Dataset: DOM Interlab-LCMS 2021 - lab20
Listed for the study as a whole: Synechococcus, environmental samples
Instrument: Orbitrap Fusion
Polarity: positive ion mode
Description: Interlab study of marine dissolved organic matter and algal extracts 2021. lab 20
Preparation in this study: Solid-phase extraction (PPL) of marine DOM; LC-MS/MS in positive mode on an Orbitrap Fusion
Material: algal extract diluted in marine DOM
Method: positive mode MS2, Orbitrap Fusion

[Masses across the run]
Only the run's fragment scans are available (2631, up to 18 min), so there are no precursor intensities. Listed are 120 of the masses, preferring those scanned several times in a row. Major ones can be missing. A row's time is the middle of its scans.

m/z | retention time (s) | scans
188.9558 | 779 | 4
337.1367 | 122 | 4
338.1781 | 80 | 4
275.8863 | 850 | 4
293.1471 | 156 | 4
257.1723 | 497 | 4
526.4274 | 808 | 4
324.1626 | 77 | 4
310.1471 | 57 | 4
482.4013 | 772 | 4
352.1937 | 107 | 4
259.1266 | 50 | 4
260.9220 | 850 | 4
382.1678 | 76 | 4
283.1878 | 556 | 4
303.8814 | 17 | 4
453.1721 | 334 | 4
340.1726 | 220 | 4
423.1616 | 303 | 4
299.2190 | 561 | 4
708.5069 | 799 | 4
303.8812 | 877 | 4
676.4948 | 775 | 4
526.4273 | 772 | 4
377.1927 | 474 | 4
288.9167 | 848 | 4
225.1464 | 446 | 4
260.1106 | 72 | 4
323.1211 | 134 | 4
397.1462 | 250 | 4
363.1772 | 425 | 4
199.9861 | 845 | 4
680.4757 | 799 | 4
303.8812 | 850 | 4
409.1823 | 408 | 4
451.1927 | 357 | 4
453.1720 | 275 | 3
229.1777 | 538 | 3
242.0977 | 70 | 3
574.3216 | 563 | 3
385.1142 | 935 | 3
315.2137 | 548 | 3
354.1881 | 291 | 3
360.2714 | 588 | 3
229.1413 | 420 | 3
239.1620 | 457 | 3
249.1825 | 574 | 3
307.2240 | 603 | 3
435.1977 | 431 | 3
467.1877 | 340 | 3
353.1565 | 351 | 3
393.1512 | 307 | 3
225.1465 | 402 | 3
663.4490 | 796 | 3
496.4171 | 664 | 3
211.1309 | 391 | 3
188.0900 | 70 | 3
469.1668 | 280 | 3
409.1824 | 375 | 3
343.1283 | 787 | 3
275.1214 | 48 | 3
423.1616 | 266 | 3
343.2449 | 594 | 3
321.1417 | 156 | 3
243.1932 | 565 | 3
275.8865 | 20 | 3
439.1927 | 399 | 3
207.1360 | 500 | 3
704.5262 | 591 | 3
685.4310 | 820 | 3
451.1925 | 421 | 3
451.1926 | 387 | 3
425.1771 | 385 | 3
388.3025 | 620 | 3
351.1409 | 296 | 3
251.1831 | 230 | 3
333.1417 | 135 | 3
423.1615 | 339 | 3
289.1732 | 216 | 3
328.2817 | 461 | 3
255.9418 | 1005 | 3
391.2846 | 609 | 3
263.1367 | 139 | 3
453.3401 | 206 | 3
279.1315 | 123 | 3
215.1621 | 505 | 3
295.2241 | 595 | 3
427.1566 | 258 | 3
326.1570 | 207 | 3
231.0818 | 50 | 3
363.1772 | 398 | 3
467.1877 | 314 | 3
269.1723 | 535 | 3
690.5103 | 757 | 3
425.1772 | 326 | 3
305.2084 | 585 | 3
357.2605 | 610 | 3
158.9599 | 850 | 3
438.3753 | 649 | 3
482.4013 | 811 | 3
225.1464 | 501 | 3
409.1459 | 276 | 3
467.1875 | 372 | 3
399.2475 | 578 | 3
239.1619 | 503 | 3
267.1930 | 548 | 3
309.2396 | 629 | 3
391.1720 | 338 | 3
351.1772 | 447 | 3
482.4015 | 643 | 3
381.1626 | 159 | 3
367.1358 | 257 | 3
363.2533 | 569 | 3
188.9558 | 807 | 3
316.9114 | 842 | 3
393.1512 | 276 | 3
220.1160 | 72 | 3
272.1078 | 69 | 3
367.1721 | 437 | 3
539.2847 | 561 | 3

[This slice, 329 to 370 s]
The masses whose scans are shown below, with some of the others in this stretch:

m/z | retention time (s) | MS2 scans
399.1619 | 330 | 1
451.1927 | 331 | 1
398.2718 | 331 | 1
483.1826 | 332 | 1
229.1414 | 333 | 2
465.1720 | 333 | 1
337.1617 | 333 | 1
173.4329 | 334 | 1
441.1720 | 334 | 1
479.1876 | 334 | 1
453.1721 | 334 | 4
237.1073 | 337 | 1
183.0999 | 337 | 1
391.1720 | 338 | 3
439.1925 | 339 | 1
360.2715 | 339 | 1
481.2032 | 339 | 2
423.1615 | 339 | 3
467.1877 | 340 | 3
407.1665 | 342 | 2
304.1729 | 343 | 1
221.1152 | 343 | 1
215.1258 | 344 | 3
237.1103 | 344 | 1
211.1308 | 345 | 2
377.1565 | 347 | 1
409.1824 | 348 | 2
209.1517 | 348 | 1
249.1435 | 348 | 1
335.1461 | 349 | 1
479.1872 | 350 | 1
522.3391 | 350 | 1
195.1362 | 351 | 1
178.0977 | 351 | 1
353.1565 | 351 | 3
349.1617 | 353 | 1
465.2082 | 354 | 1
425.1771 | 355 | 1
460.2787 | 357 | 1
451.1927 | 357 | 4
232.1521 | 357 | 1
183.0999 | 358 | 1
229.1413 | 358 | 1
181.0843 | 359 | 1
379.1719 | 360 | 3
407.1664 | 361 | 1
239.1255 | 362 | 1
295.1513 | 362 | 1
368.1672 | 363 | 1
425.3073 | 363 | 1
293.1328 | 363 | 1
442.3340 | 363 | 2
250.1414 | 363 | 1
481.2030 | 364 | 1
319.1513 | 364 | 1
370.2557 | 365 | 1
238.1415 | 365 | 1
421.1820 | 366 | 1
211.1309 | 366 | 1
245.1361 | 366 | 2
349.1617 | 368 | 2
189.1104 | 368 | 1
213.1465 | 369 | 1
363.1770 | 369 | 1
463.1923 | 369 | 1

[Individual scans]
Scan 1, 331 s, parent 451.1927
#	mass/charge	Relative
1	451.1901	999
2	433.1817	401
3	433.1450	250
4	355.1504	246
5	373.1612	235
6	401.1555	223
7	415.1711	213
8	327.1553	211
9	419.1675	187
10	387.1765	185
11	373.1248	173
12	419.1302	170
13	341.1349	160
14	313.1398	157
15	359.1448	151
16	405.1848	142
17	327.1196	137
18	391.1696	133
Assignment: Likely formula C23H30O9 ([M+H]+, ion C23H31O9+). Confidence 0.86.
Peak assignments:
- 313.1398 C19H21O4+
- 327.1553 C20H23O4+
- 341.1349 C20H21O5+
- 355.1504 C21H23O5+
- 359.1448 C20H23O6+ (C3H8O3 lost)
- 373.1248 C20H21O7+
- 373.1612 C21H25O6+ (C2H6O3 lost)
- 387.1765 C22H27O6+ (CH2O2 + H2O lost)
- 401.1555 C22H25O7+
- 415.1711 C23H27O7+ (2 H2O lost)
- 433.1817 C23H29O8+ (H2O lost)
- 451.1901 C23H31O9+ precursor

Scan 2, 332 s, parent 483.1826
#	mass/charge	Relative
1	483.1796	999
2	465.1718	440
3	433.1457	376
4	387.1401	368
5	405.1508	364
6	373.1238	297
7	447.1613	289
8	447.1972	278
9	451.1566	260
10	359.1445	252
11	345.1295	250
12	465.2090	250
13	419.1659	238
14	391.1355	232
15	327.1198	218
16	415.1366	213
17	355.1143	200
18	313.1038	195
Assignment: Likely formula C23H30O11 ([M+H]+, ion C23H31O11+). Confidence 0.84.
Peak assignments:
- 345.1295 C19H21O6+
- 355.1143 C20H19O6+
- 359.1445 C20H23O6+
- 373.1238 C20H21O7+
- 387.1401 C21H23O7+
- 391.1355 C20H23O8+ (C3H8O3 lost)
- 405.1508 C21H25O8+ (C2H6O3 lost)
- 419.1659 C22H27O8+ (CH2O2 + H2O lost)
- 433.1457 C22H25O9+
- 447.1613 C23H27O9+ (2 H2O lost)
- 465.1718 C23H29O10+ (H2O lost)
- 483.1796 C23H31O11+ precursor

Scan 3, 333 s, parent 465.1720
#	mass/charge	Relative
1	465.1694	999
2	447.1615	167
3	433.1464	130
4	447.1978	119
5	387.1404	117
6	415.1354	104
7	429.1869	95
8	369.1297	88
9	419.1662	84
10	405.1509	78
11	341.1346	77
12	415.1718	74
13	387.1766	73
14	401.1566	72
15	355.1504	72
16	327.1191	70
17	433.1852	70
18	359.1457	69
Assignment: Appears at about the same time as scan 2, and together they fit one molecule, C23H30O11, as [M+H]+ there and [M+H-H2O]+ here. The ion is then C23H29O10+.
Peak assignments:
- 327.1191 C19H19O5+
- 341.1346 C20H21O5+
- 355.1504 C21H23O5+
- 359.1457 C20H23O6+
- 369.1297 C21H21O6+
- 387.1404 C21H23O7+ (C2H6O3 lost)
- 387.1766 C22H27O6+ (CH2O4 lost)
- 405.1509 C21H25O8+ (C2H4O2 lost)
- 415.1354 C22H23O8+
- 419.1662 C22H27O8+ (CH2O2 lost)
- 447.1615 C23H27O9+ (H2O lost)
- 465.1694 C23H29O10+ precursor

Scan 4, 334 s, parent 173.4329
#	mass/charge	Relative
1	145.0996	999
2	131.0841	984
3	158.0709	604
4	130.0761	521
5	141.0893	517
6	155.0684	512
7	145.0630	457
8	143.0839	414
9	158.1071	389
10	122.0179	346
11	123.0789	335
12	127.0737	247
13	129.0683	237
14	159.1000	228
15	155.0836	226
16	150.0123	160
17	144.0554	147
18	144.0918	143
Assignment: Formula: undetermined. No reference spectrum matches.

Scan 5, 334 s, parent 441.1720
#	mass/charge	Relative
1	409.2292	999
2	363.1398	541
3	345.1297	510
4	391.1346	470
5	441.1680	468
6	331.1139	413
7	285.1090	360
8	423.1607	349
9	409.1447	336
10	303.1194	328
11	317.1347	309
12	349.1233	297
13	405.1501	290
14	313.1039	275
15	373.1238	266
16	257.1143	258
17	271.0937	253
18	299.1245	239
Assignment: Likely formula C21H28O10 ([M+H]+, ion C21H29O10+). Confidence 0.85.
Peak assignments:
- 257.1143 C16H17O3+
- 299.1245 C18H19O4+
- 303.1194 C17H19O5+
- 313.1039 C18H17O5+
- 317.1347 C18H21O5+
- 331.1139 C18H19O6+
- 345.1297 C19H21O6+
- 363.1398 C19H23O7+ (C2H6O3 lost)
- 373.1238 C20H21O7+
- 391.1346 C20H23O8+
- 405.1501 C21H25O8+ (2 H2O lost)
- 409.1447 C20H25O9+ (CH4O lost)
- 423.1607 C21H27O9+ (H2O lost)
- 441.1680 C21H29O10+ precursor

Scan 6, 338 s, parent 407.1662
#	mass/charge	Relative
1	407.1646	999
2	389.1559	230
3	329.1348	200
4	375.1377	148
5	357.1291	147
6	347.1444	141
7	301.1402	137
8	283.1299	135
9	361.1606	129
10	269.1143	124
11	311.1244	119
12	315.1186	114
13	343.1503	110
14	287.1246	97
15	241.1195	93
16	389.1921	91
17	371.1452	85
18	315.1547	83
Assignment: Likely formula C21H26O8 ([M+H]+, ion C21H27O8+). Confidence 0.85.
Peak assignments:
- 241.1195 C16H17O2+
- 269.1143 C17H17O3+
- 283.1299 C18H19O3+
- 287.1246 C17H19O4+
- 301.1402 C18H21O4+
- 311.1244 C19H19O4+
- 315.1186 C18H19O5+ (C3H8O3 lost)
- 329.1348 C19H21O5+ (C2H6O3 lost)
- 343.1503 C20H23O5+ (CH2O2 + H2O lost)
- 347.1444 C19H23O6+ (C2H4O2 lost)
- 357.1291 C20H21O6+
- 361.1606 C20H25O6+ (CH2O2 lost)
- 371.1452 C21H23O6+ (2 H2O lost)
- 389.1559 C21H25O7+ (H2O lost)
- 407.1646 C21H27O8+ precursor

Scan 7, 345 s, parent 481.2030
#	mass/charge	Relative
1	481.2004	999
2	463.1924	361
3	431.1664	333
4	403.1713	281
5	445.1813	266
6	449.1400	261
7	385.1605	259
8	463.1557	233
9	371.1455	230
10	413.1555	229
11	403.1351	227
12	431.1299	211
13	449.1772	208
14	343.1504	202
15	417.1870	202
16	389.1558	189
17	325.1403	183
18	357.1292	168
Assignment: Likely formula C24H32O10 ([M+H]+, ion C24H33O10+). A better scan would help confirm this. Confidence 0.78.
Peak assignments:
- 343.1504 C20H23O5+
- 371.1455 C21H23O6+
- 385.1605 C22H25O6+
- 389.1558 C21H25O7+ (C3H8O3 lost)
- 403.1351 C21H23O8+
- 403.1713 C22H27O7+ (C2H6O3 lost)
- 413.1555 C23H25O7+
- 417.1870 C23H29O7+ (CH2O2 + H2O lost)
- 431.1664 C23H27O8+
- 445.1813 C24H29O8+ (2 H2O lost)
- 463.1924 C24H31O9+ (H2O lost)
- 481.2004 C24H33O10+ precursor

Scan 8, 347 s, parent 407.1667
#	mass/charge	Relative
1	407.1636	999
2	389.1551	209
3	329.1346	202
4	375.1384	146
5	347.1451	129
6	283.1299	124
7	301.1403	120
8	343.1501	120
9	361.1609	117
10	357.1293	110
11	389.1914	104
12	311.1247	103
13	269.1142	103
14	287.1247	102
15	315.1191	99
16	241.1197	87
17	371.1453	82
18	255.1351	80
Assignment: Likely formula C21H26O8 ([M+H]+, ion C21H27O8+). Confidence 0.81.
Peak assignments:
- 241.1197 C16H17O2+
- 255.1351 C17H19O2+
- 269.1142 C17H17O3+
- 283.1299 C18H19O3+
- 287.1247 C17H19O4+
- 301.1403 C18H21O4+
- 311.1247 C19H19O4+
- 315.1191 C18H19O5+ (C3H8O3 lost)
- 329.1346 C19H21O5+ (C2H6O3 lost)
- 343.1501 C20H23O5+ (CH2O2 + H2O lost)
- 347.1451 C19H23O6+ (C2H4O2 lost)
- 357.1293 C20H21O6+
- 361.1609 C20H25O6+ (CH2O2 lost)
- 371.1453 C21H23O6+ (2 H2O lost)
- 389.1551 C21H25O7+ (H2O lost)
- 407.1636 C21H27O8+ precursor

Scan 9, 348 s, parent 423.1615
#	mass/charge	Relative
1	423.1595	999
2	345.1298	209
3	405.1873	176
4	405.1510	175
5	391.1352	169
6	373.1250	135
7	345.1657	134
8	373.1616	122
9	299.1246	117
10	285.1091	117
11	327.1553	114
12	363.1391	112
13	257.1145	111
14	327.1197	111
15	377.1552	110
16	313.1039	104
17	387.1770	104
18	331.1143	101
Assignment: Likely formula C21H26O9 ([M+H]+, ion C21H27O9+). Confidence 0.87.
Peak assignments:
- 257.1145 C16H17O3+
- 285.1091 C17H17O4+
- 299.1246 C18H19O4+
- 313.1039 C18H17O5+
- 327.1197 C19H19O5+
- 327.1553 C20H23O4+ (CH4O5 lost)
- 331.1143 C18H19O6+ (C3H8O3 lost)
- 345.1298 C19H21O6+ (C2H6O3 lost)
- 345.1657 C20H25O5+ (CH2O4 lost)
- 363.1391 C19H23O7+ (C2H4O2 lost)
- 373.1250 C20H21O7+
- 377.1552 C20H25O7+ (CH2O2 lost)
- 391.1352 C20H23O8+ (CH4O lost)
- 405.1510 C21H25O8+ (H2O lost)
- 423.1595 C21H27O9+ precursor

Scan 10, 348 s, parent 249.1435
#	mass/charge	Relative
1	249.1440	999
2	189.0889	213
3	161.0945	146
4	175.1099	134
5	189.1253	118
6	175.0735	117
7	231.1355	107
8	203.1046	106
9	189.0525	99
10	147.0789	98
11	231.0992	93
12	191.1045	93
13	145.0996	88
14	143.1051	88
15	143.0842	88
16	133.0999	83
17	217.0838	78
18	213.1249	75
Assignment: Best ion formula, uncertain: C13H22NaO3+. Another ion of the same compound would help confirm this.

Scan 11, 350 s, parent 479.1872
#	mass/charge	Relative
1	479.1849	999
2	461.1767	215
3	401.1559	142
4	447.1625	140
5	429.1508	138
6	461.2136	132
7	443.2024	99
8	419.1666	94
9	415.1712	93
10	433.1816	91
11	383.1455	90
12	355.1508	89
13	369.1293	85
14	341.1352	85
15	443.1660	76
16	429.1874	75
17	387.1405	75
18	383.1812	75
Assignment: Likely formula C24H30O10 ([M+H]+, ion C24H31O10+). Confidence 0.71.
Peak assignments:
- 341.1352 C20H21O5+
- 355.1508 C21H23O5+
- 369.1293 C21H21O6+
- 383.1455 C22H23O6+
- 383.1812 C23H27O5+ (CH4O5 lost)
- 387.1405 C21H23O7+ (C3H8O3 lost)
- 401.1559 C22H25O7+ (C2H6O3 lost)
- 415.1712 C23H27O7+ (CH2O2 + H2O lost)
- 419.1666 C22H27O8+ (C2H4O2 lost)
- 429.1508 C23H25O8+
- 433.1816 C23H29O8+ (CH2O2 lost)
- 443.1660 C24H27O8+ (2 H2O lost)
- 461.1767 C24H29O9+ (H2O lost)
- 479.1849 C24H31O10+ precursor

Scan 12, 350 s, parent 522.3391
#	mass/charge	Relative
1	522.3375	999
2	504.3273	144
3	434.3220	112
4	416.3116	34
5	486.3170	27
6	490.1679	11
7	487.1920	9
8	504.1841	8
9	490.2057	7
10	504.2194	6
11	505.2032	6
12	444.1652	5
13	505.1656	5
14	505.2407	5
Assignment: Neutral losses: H2O to 504.3273, 2 H2O to 486.3170. Ranked ion formulas (unconfirmed): C29H48NO7+ 0.73. If right, neutral C29H47NO7, [M+H]+. Assuming C29H48NO7+: peaks explained: 504.3273 C29H46NO6+, 486.3170 C29H44NO5+, 434.3220 C26H44NO4+, 416.3116 C26H42NO3+. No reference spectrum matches.

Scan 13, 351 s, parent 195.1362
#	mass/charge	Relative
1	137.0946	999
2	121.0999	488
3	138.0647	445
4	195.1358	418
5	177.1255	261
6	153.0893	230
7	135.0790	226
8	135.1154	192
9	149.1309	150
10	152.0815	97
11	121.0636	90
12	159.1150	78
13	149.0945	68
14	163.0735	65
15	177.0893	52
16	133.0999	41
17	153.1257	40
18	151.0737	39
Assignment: Likely formula C12H18O2 ([M+H]+, ion C12H19O2+). Confidence 0.83.
Peak assignments:
- 121.0636 C8H9O+ (C4H10O lost)
- 121.0999 C9H13+ (C3H6O2 lost)
- 133.0999 C10H13+ (C2H6O2 lost)
- 135.0790 C9H11O+ (C3H8O lost)
- 135.1154 C10H15+ (C2H4O2 lost)
- 137.0946 C9H13O+ (C3H6O lost)
- 149.0945 C10H13O+ (C2H6O lost)
- 149.1309 C11H17+ (CH2O2 lost)
- 153.0893 C9H13O2+ (C3H6 lost)
- 153.1257 C10H17O+ (C2H2O lost)
- 159.1150 C12H15+ (2 H2O lost)
- 177.1255 C12H17O+ (H2O lost)
- 195.1358 C12H19O2+ precursor

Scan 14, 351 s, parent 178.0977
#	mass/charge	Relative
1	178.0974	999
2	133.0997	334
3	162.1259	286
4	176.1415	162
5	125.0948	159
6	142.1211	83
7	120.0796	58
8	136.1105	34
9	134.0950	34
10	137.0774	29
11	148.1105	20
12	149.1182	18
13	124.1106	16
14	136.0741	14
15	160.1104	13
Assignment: Neutral losses: HCl to 142.1211. Fragments with one fitting formula: 142.1211 C8H16NO+, 134.0950 C9H12N+, 133.0997 C10H13+, 125.0948 C8H13O+, 120.0796 C8H10N+. Formula: undetermined. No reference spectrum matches.

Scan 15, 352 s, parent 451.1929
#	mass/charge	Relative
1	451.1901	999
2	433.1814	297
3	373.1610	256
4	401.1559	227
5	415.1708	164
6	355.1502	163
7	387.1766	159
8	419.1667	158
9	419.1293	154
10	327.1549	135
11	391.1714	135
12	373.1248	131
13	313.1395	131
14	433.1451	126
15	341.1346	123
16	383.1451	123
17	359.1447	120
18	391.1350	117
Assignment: Likely formula C23H30O9 ([M+H]+, ion C23H31O9+). Confidence 0.88.
Peak assignments:
- 313.1395 C19H21O4+
- 327.1549 C20H23O4+
- 341.1346 C20H21O5+
- 355.1502 C21H23O5+
- 359.1447 C20H23O6+ (C3H8O3 lost)
- 373.1248 C20H21O7+
- 373.1610 C21H25O6+ (C2H6O3 lost)
- 383.1451 C22H23O6+
- 387.1766 C22H27O6+ (CH2O2 + H2O lost)
- 391.1350 C20H23O8+ (C3H8O lost)
- 391.1714 C21H27O7+ (C2H4O2 lost)
- 401.1559 C22H25O7+
- 415.1708 C23H27O7+ (2 H2O lost)
- 419.1667 C22H27O8+ (CH4O lost)
- 433.1814 C23H29O8+ (H2O lost)
- 451.1901 C23H31O9+ precursor

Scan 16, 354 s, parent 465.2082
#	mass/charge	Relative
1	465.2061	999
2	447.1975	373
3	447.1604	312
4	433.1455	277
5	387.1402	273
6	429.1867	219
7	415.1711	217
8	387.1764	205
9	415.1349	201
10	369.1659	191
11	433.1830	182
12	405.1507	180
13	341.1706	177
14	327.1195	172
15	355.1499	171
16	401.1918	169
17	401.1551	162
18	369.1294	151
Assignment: Likely formula C24H32O9 ([M+H]+, ion C24H33O9+). Confidence 0.83.
Peak assignments:
- 341.1706 C21H25O4+
- 355.1499 C21H23O5+
- 369.1294 C21H21O6+
- 369.1659 C22H25O5+
- 387.1402 C21H23O7+
- 387.1764 C22H27O6+ (C2H6O3 lost)
- 401.1551 C22H25O7+
- 401.1918 C23H29O6+ (CH2O2 + H2O lost)
- 405.1507 C21H25O8+ (C3H8O lost)
- 415.1711 C23H27O7+
- 429.1867 C24H29O7+ (2 H2O lost)
- 447.1975 C24H31O8+ (H2O lost)
- 465.2061 C24H33O9+ precursor

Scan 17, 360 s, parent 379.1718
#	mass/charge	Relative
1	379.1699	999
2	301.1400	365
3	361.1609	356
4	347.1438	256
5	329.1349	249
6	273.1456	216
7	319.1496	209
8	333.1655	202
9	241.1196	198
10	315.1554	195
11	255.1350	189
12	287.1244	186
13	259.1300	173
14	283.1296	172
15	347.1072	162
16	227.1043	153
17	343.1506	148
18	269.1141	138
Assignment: Likely formula C20H26O7 ([M+H]+, ion C20H27O7+). Confidence 0.91.
Peak assignments:
- 227.1043 C15H15O2+
- 241.1196 C16H17O2+
- 255.1350 C17H19O2+
- 259.1300 C16H19O3+
- 269.1141 C17H17O3+
- 273.1456 C17H21O3+
- 283.1296 C18H19O3+
- 287.1244 C17H19O4+ (C3H8O3 lost)
- 301.1400 C18H21O4+ (C2H6O3 lost)
- 315.1554 C19H23O4+ (CH2O2 + H2O lost)
- 319.1496 C18H23O5+ (C2H4O2 lost)
- 329.1349 C19H21O5+
- 333.1655 C19H25O5+ (CH2O2 lost)
- 343.1506 C20H23O5+ (2 H2O lost)
- 361.1609 C20H25O6+ (H2O lost)
- 379.1699 C20H27O7+ precursor

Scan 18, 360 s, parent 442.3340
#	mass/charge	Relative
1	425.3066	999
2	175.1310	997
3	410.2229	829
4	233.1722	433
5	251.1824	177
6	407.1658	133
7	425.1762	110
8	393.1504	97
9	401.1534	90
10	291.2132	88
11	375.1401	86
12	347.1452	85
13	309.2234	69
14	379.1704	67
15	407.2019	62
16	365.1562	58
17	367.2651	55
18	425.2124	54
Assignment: Likely formula C21H44O8 ([M+NH4]+, ion C21H48NO8+). Confidence 0.89.
Peak assignments:
- 175.1310 C9H19O3+
- 233.1722 C12H25O4+
- 251.1824 C12H27O5+
- 309.2234 C15H33O6+
- 367.2651 C18H39O7+ (C3H9NO lost)
- 425.3066 C21H45O8+ (NH3 lost)

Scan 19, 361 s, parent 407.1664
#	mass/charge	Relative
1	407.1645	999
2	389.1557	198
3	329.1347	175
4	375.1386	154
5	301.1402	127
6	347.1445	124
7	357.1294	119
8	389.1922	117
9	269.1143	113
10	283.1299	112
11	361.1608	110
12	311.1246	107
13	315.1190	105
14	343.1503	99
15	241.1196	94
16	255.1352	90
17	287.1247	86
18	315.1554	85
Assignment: Ion formula C21H27O8+; adduct and structure open. Possibly formed in the source. Confidence 1.00.
Peak assignments:
- 241.1196 C16H17O2+
- 255.1352 C17H19O2+
- 269.1143 C17H17O3+
- 283.1299 C18H19O3+
- 287.1247 C17H19O4+
- 301.1402 C18H21O4+
- 311.1246 C19H19O4+
- 315.1190 C18H19O5+ (C3H8O3 lost)
- 315.1554 C19H23O4+ (C2H4O4 lost)
- 329.1347 C19H21O5+ (C2H6O3 lost)
- 343.1503 C20H23O5+ (CH2O2 + H2O lost)
- 347.1445 C19H23O6+ (C2H4O2 lost)
- 357.1294 C20H21O6+
- 361.1608 C20H25O6+ (CH2O2 lost)
- 389.1557 C21H25O7+ (H2O lost)
- 407.1645 C21H27O8+ precursor

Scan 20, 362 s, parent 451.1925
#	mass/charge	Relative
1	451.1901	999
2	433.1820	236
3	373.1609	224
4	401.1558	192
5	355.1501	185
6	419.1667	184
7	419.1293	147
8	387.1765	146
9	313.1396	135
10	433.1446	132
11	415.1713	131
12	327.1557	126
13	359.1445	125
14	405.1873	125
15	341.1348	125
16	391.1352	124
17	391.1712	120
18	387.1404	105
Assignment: Likely formula C23H30O9 ([M+H]+, ion C23H31O9+). Confidence 0.88.
Peak assignments:
- 313.1396 C19H21O4+
- 327.1557 C20H23O4+
- 341.1348 C20H21O5+
- 355.1501 C21H23O5+
- 359.1445 C20H23O6+ (C3H8O3 lost)
- 373.1609 C21H25O6+ (C2H6O3 lost)
- 387.1404 C21H23O7+
- 387.1765 C22H27O6+ (CH2O2 + H2O lost)
- 391.1352 C20H23O8+ (C3H8O lost)
- 391.1712 C21H27O7+ (C2H4O2 lost)
- 401.1558 C22H25O7+
- 405.1873 C22H29O7+ (CH2O2 lost)
- 415.1713 C23H27O7+ (2 H2O lost)
- 419.1667 C22H27O8+ (CH4O lost)
- 433.1820 C23H29O8+ (H2O lost)
- 451.1901 C23H31O9+ precursor

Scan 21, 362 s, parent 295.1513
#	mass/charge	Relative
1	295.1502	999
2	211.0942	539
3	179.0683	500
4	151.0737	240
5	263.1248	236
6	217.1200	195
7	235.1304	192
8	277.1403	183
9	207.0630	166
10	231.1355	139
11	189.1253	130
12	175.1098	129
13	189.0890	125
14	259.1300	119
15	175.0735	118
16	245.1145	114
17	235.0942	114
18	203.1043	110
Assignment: Likely formula C16H22O5 ([M+H]+, ion C16H23O5+). Confidence 0.77.
Peak assignments:
- 151.0737 C9H11O2+
- 175.0735 C11H11O2+
- 175.1098 C12H15O+
- 179.0683 C10H11O3+
- 189.0890 C12H13O2+
- 189.1253 C13H17O+
- 203.1043 C13H15O2+ (C3H8O3 lost)
- 207.0630 C11H11O4+ (C5H12O lost)
- 211.0942 C11H15O4+ (C5H8O lost)
- 217.1200 C14H17O2+ (C2H6O3 lost)
- 231.1355 C15H19O2+ (CH2O2 + H2O lost)
- 235.0942 C13H15O4+ (C3H8O lost)
- 235.1304 C14H19O3+ (C2H4O2 lost)
- 245.1145 C15H17O3+
- 259.1300 C16H19O3+ (2 H2O lost)
- 263.1248 C15H19O4+ (CH4O lost)
- 277.1403 C16H21O4+ (H2O lost)
- 295.1502 C16H23O5+ precursor

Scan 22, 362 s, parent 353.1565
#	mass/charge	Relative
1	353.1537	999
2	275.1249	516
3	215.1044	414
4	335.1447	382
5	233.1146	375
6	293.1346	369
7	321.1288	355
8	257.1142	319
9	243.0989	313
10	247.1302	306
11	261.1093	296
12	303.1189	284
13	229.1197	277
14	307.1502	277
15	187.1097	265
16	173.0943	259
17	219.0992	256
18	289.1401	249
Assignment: Ion formula C18H25O7+; adduct and structure open. Confidence 1.00.
Peak assignments:
- 173.0943 C12H13O+
- 187.1097 C13H15O+
- 215.1044 C14H15O2+
- 219.0992 C13H15O3+
- 229.1197 C15H17O2+
- 233.1146 C14H17O3+
- 243.0989 C15H15O3+
- 247.1302 C15H19O3+
- 257.1142 C16H17O3+
- 261.1093 C15H17O4+ (C3H8O3 lost)
- 275.1249 C16H19O4+ (C2H6O3 lost)
- 289.1401 C17H21O4+ (CH2O2 + H2O lost)
- 293.1346 C16H21O5+ (C2H4O2 lost)
- 303.1189 C17H19O5+
- 307.1502 C17H23O5+ (CH2O2 lost)
- 335.1447 C18H23O6+ (H2O lost)
- 353.1537 C18H25O7+ precursor

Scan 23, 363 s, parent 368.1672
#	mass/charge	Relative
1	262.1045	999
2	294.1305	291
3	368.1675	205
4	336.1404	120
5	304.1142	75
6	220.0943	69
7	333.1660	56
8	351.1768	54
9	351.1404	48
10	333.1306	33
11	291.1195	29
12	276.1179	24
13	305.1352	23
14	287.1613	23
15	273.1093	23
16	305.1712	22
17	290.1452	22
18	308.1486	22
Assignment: Ion formula C18H26NO7+; adduct and structure open. Confidence 1.00.
Peak assignments:
- 220.0943 C12H14NO3+
- 262.1045 C14H16NO4+
- 294.1305 C15H20NO5+ (C3H6O2 lost)
- 304.1142 C16H18NO5+
- 336.1404 C17H22NO6+ (CH4O lost)
- 351.1404 C18H23O7+ (NH3 lost)
- 368.1675 C18H26NO7+ precursor

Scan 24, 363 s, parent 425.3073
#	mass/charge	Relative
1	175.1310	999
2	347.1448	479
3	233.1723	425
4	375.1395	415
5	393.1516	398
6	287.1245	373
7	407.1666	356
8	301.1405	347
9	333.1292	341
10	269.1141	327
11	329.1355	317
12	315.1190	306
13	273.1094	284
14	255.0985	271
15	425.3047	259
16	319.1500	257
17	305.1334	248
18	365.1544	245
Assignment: Comes out with scan 18, and together they fit one molecule, C21H44O8, as [M+NH4]+ there and [M+H]+ here. Likely PPG (7), CC(O)COC(C)COC(C)COC(C)COC(C)COC(C)COC(C)CO or a close isomer (C21H44O8, [M+H]+). Some main peaks are unassigned, so the spectrum may be mixed.

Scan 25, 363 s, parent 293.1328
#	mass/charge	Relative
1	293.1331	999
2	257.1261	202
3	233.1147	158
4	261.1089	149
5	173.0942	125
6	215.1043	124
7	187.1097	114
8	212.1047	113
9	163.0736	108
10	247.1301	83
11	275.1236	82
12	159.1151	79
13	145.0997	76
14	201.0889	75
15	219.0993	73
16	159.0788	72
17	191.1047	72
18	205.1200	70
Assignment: Likely metal adduct ion. Confidence 0.52.

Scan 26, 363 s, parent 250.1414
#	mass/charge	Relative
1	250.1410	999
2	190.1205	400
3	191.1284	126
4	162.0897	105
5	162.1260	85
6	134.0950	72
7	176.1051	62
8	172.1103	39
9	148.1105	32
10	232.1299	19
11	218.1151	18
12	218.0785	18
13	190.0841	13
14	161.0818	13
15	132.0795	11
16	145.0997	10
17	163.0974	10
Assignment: Ion formula C14H20NO3+; adduct and structure open. Confidence 1.00.
Peak assignments:
- 134.0950 C9H12N+
- 148.1105 C10H14N+
- 162.0897 C10H12NO+ (C4H8O2 lost)
- 162.1260 C11H16N+ (C3H4O3 lost)
- 172.1103 C12H14N+ (C2H6O3 lost)
- 176.1051 C11H14NO+ (C3H6O2 lost)
- 190.1205 C12H16NO+ (C2H4O2 lost)
- 191.1284 C12H17NO+•
- 218.1151 C13H16NO2+ (CH4O lost)
- 232.1299 C14H18NO2+ (H2O lost)
- 250.1410 C14H20NO3+ precursor

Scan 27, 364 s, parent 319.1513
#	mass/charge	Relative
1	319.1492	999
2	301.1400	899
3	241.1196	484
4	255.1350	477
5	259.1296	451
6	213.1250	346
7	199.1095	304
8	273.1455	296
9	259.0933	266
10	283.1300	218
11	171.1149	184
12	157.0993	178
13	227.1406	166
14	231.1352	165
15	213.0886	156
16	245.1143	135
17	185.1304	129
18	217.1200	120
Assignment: Ion formula C18H23O5+; adduct and structure open. Confidence 1.00.
Peak assignments:
- 157.0993 C12H13+
- 171.1149 C13H15+
- 185.1304 C14H17+
- 199.1095 C14H15O+
- 213.0886 C14H13O2+
- 213.1250 C15H17O+
- 217.1200 C14H17O2+
- 227.1406 C16H19O+ (C2H4O4 lost)
- 231.1352 C15H19O2+ (C3H4O3 lost)
- 241.1196 C16H17O2+ (C2H6O3 lost)
- 245.1143 C15H17O3+ (C3H6O2 lost)
- 255.1350 C17H19O2+ (CH2O2 + H2O lost)
- 259.0933 C15H15O4+ (C3H8O lost)
- 259.1296 C16H19O3+ (C2H4O2 lost)
- 273.1455 C17H21O3+ (CH2O2 lost)
- 283.1300 C18H19O3+ (2 H2O lost)
- 301.1400 C18H21O4+ (H2O lost)
- 319.1492 C18H23O5+ precursor

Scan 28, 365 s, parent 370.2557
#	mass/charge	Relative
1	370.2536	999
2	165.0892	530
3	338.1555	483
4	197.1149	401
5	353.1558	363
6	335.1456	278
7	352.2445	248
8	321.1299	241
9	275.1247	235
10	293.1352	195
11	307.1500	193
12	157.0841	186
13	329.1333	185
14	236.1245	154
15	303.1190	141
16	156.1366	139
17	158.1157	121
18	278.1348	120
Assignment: Ion formula C20H36NO5+; adduct and structure open. Some main peaks are unassigned, so the spectrum may be mixed.

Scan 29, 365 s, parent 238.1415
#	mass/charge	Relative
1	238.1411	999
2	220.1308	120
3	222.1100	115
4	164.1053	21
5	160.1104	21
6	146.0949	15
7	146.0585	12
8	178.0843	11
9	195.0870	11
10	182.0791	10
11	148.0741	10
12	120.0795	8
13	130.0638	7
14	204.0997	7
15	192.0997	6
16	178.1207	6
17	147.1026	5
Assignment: Likely formula C13H19NO3 ([M+H]+, ion C13H20NO3+). Confidence 0.88.
Peak assignments:
- 120.0795 C8H10N+
- 130.0638 C9H8N+
- 146.0949 C10H12N+ (C3H8O3 lost)
- 148.0741 C9H10NO+ (C4H10O2 lost)
- 160.1104 C11H14N+ (C2H6O3 lost)
- 164.1053 C10H14NO+ (C3H6O2 lost)
- 178.0843 C10H12NO2+ (C3H8O lost)
- 178.1207 C11H16NO+ (C2H4O2 lost)
- 182.0791 C9H12NO3+ (C4H8 lost)
- 192.0997 C11H14NO2+ (C2H6O lost)
- 204.0997 C12H14NO2+
- 220.1308 C13H18NO2+ (H2O lost)
- 222.1100 C12H16NO3+ (CH4 lost)
- 238.1411 C13H20NO3+ precursor

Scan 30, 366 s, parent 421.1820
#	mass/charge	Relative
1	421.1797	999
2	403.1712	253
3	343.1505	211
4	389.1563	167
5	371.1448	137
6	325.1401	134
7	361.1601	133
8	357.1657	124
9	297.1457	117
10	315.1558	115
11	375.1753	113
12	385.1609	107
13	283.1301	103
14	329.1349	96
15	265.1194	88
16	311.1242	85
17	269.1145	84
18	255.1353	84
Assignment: Ion formula C22H29O8+; adduct and structure open. Confidence 1.00.
Peak assignments:
- 255.1353 C17H19O2+
- 269.1145 C17H17O3+
- 283.1301 C18H19O3+
- 297.1457 C19H21O3+
- 311.1242 C19H19O4+
- 315.1558 C19H23O4+
- 325.1401 C20H21O4+
- 329.1349 C19H21O5+ (C3H8O3 lost)
- 343.1505 C20H23O5+ (C2H6O3 lost)
- 357.1657 C21H25O5+ (CH2O2 + H2O lost)
- 361.1601 C20H25O6+ (C2H4O2 lost)
- 371.1448 C21H23O6+
- 375.1753 C21H27O6+ (CH2O2 lost)
- 385.1609 C22H25O6+ (2 H2O lost)
- 389.1563 C21H25O7+ (CH4O lost)
- 403.1712 C22H27O7+ (H2O lost)
- 421.1797 C22H29O8+ precursor

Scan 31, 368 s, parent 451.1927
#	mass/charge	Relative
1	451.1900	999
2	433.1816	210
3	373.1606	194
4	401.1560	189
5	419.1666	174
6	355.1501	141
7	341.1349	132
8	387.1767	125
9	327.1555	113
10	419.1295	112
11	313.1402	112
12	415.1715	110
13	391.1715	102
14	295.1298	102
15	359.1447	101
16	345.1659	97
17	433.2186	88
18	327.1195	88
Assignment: Likely formula C23H30O9 ([M+H]+, ion C23H31O9+). Confidence 0.88.
Peak assignments:
- 313.1402 C19H21O4+
- 327.1555 C20H23O4+
- 341.1349 C20H21O5+
- 345.1659 C20H25O5+
- 355.1501 C21H23O5+
- 359.1447 C20H23O6+ (C3H8O3 lost)
- 373.1606 C21H25O6+ (C2H6O3 lost)
- 387.1767 C22H27O6+ (CH2O2 + H2O lost)
- 391.1715 C21H27O7+ (C2H4O2 lost)
- 401.1560 C22H25O7+
- 415.1715 C23H27O7+ (2 H2O lost)
- 419.1666 C22H27O8+ (CH4O lost)
- 433.1816 C23H29O8+ (H2O lost)
- 451.1900 C23H31O9+ precursor

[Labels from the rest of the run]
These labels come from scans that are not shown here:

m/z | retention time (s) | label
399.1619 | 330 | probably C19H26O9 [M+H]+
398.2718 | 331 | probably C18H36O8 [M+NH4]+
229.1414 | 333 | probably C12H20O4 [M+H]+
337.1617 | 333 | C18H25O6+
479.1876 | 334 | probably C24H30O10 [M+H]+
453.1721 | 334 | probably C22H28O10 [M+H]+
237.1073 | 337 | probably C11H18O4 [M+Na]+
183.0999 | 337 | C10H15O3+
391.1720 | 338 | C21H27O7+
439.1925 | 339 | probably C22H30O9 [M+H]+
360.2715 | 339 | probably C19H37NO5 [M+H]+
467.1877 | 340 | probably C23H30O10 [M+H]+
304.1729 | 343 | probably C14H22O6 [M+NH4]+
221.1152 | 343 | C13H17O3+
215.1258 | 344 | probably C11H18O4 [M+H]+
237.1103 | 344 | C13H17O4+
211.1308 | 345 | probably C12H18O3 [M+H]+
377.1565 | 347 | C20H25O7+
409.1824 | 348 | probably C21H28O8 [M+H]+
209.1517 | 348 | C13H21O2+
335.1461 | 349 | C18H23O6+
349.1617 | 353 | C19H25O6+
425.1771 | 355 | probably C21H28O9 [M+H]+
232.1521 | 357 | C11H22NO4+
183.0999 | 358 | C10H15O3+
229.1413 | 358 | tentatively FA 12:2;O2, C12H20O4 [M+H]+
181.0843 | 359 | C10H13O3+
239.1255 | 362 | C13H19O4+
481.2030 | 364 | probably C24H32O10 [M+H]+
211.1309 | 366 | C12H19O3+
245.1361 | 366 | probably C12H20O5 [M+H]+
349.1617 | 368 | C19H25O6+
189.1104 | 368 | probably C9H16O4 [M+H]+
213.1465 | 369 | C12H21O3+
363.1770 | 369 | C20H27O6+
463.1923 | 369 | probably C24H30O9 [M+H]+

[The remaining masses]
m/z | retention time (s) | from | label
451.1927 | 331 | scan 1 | probably C23H30O9 [M+H]+
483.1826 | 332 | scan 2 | probably C23H30O11 [M+H]+
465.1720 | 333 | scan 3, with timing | probably [M+H-H2O]+ of the molecule that gives 483.1826 (C23H30O11)
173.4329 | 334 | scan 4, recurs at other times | unknown (perhaps background, or a peak's tail)
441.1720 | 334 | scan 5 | probably C21H28O10 [M+H]+
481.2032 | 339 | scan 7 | probably C24H32O10 [M+H]+
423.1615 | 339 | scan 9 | probably C21H26O9 [M+H]+
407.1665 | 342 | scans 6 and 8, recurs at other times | probably C21H26O8 [M+H]+ (perhaps background, or a peak's tail)
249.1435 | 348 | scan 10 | tentatively C13H22NaO3+
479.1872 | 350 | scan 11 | probably C24H30O10 [M+H]+
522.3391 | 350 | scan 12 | unknown
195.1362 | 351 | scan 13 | probably C12H18O2 [M+H]+
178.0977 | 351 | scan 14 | unknown
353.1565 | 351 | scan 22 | C18H25O7+
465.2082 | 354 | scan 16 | probably C24H32O9 [M+H]+
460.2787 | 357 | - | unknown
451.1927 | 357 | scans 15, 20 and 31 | probably C23H30O9 [M+H]+
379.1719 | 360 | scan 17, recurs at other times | probably C20H26O7 [M+H]+ (perhaps background, or a peak's tail)
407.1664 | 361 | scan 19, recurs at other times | C21H27O8+ (perhaps background, or a peak's tail)
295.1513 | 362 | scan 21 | probably C16H22O5 [M+H]+
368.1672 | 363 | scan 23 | C18H26NO7+
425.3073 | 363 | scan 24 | likely PPG (7) or an isomer, C21H44O8 [M+H]+ (the spectrum may be mixed), usually a lab contaminant
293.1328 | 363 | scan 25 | probably a metal adduct ion
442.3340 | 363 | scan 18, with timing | probably [M+NH4]+ of the molecule that gives 425.3073 (likely PPG (7) or an isomer), usually a lab contaminant
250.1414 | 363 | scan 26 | C14H20NO3+
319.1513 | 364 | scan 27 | C18H23O5+
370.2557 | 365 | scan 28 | probably C20H36NO5+ (the spectrum may be mixed)
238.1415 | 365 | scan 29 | probably C13H19NO3 [M+H]+
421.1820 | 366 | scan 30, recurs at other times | C22H29O8+ (perhaps background, or a peak's tail)

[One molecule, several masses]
- At 332 s, 2 masses probably come from one molecule, C23H30O11: 483.1826 [M+H]+ and 465.1720 [M+H-H2O]+.
- At 363 s, 2 masses probably come from one molecule, likely PPG (7) or an isomer (C21H44O8), usually a lab contaminant: 425.3073 [M+H]+ and 442.3340 [M+NH4]+.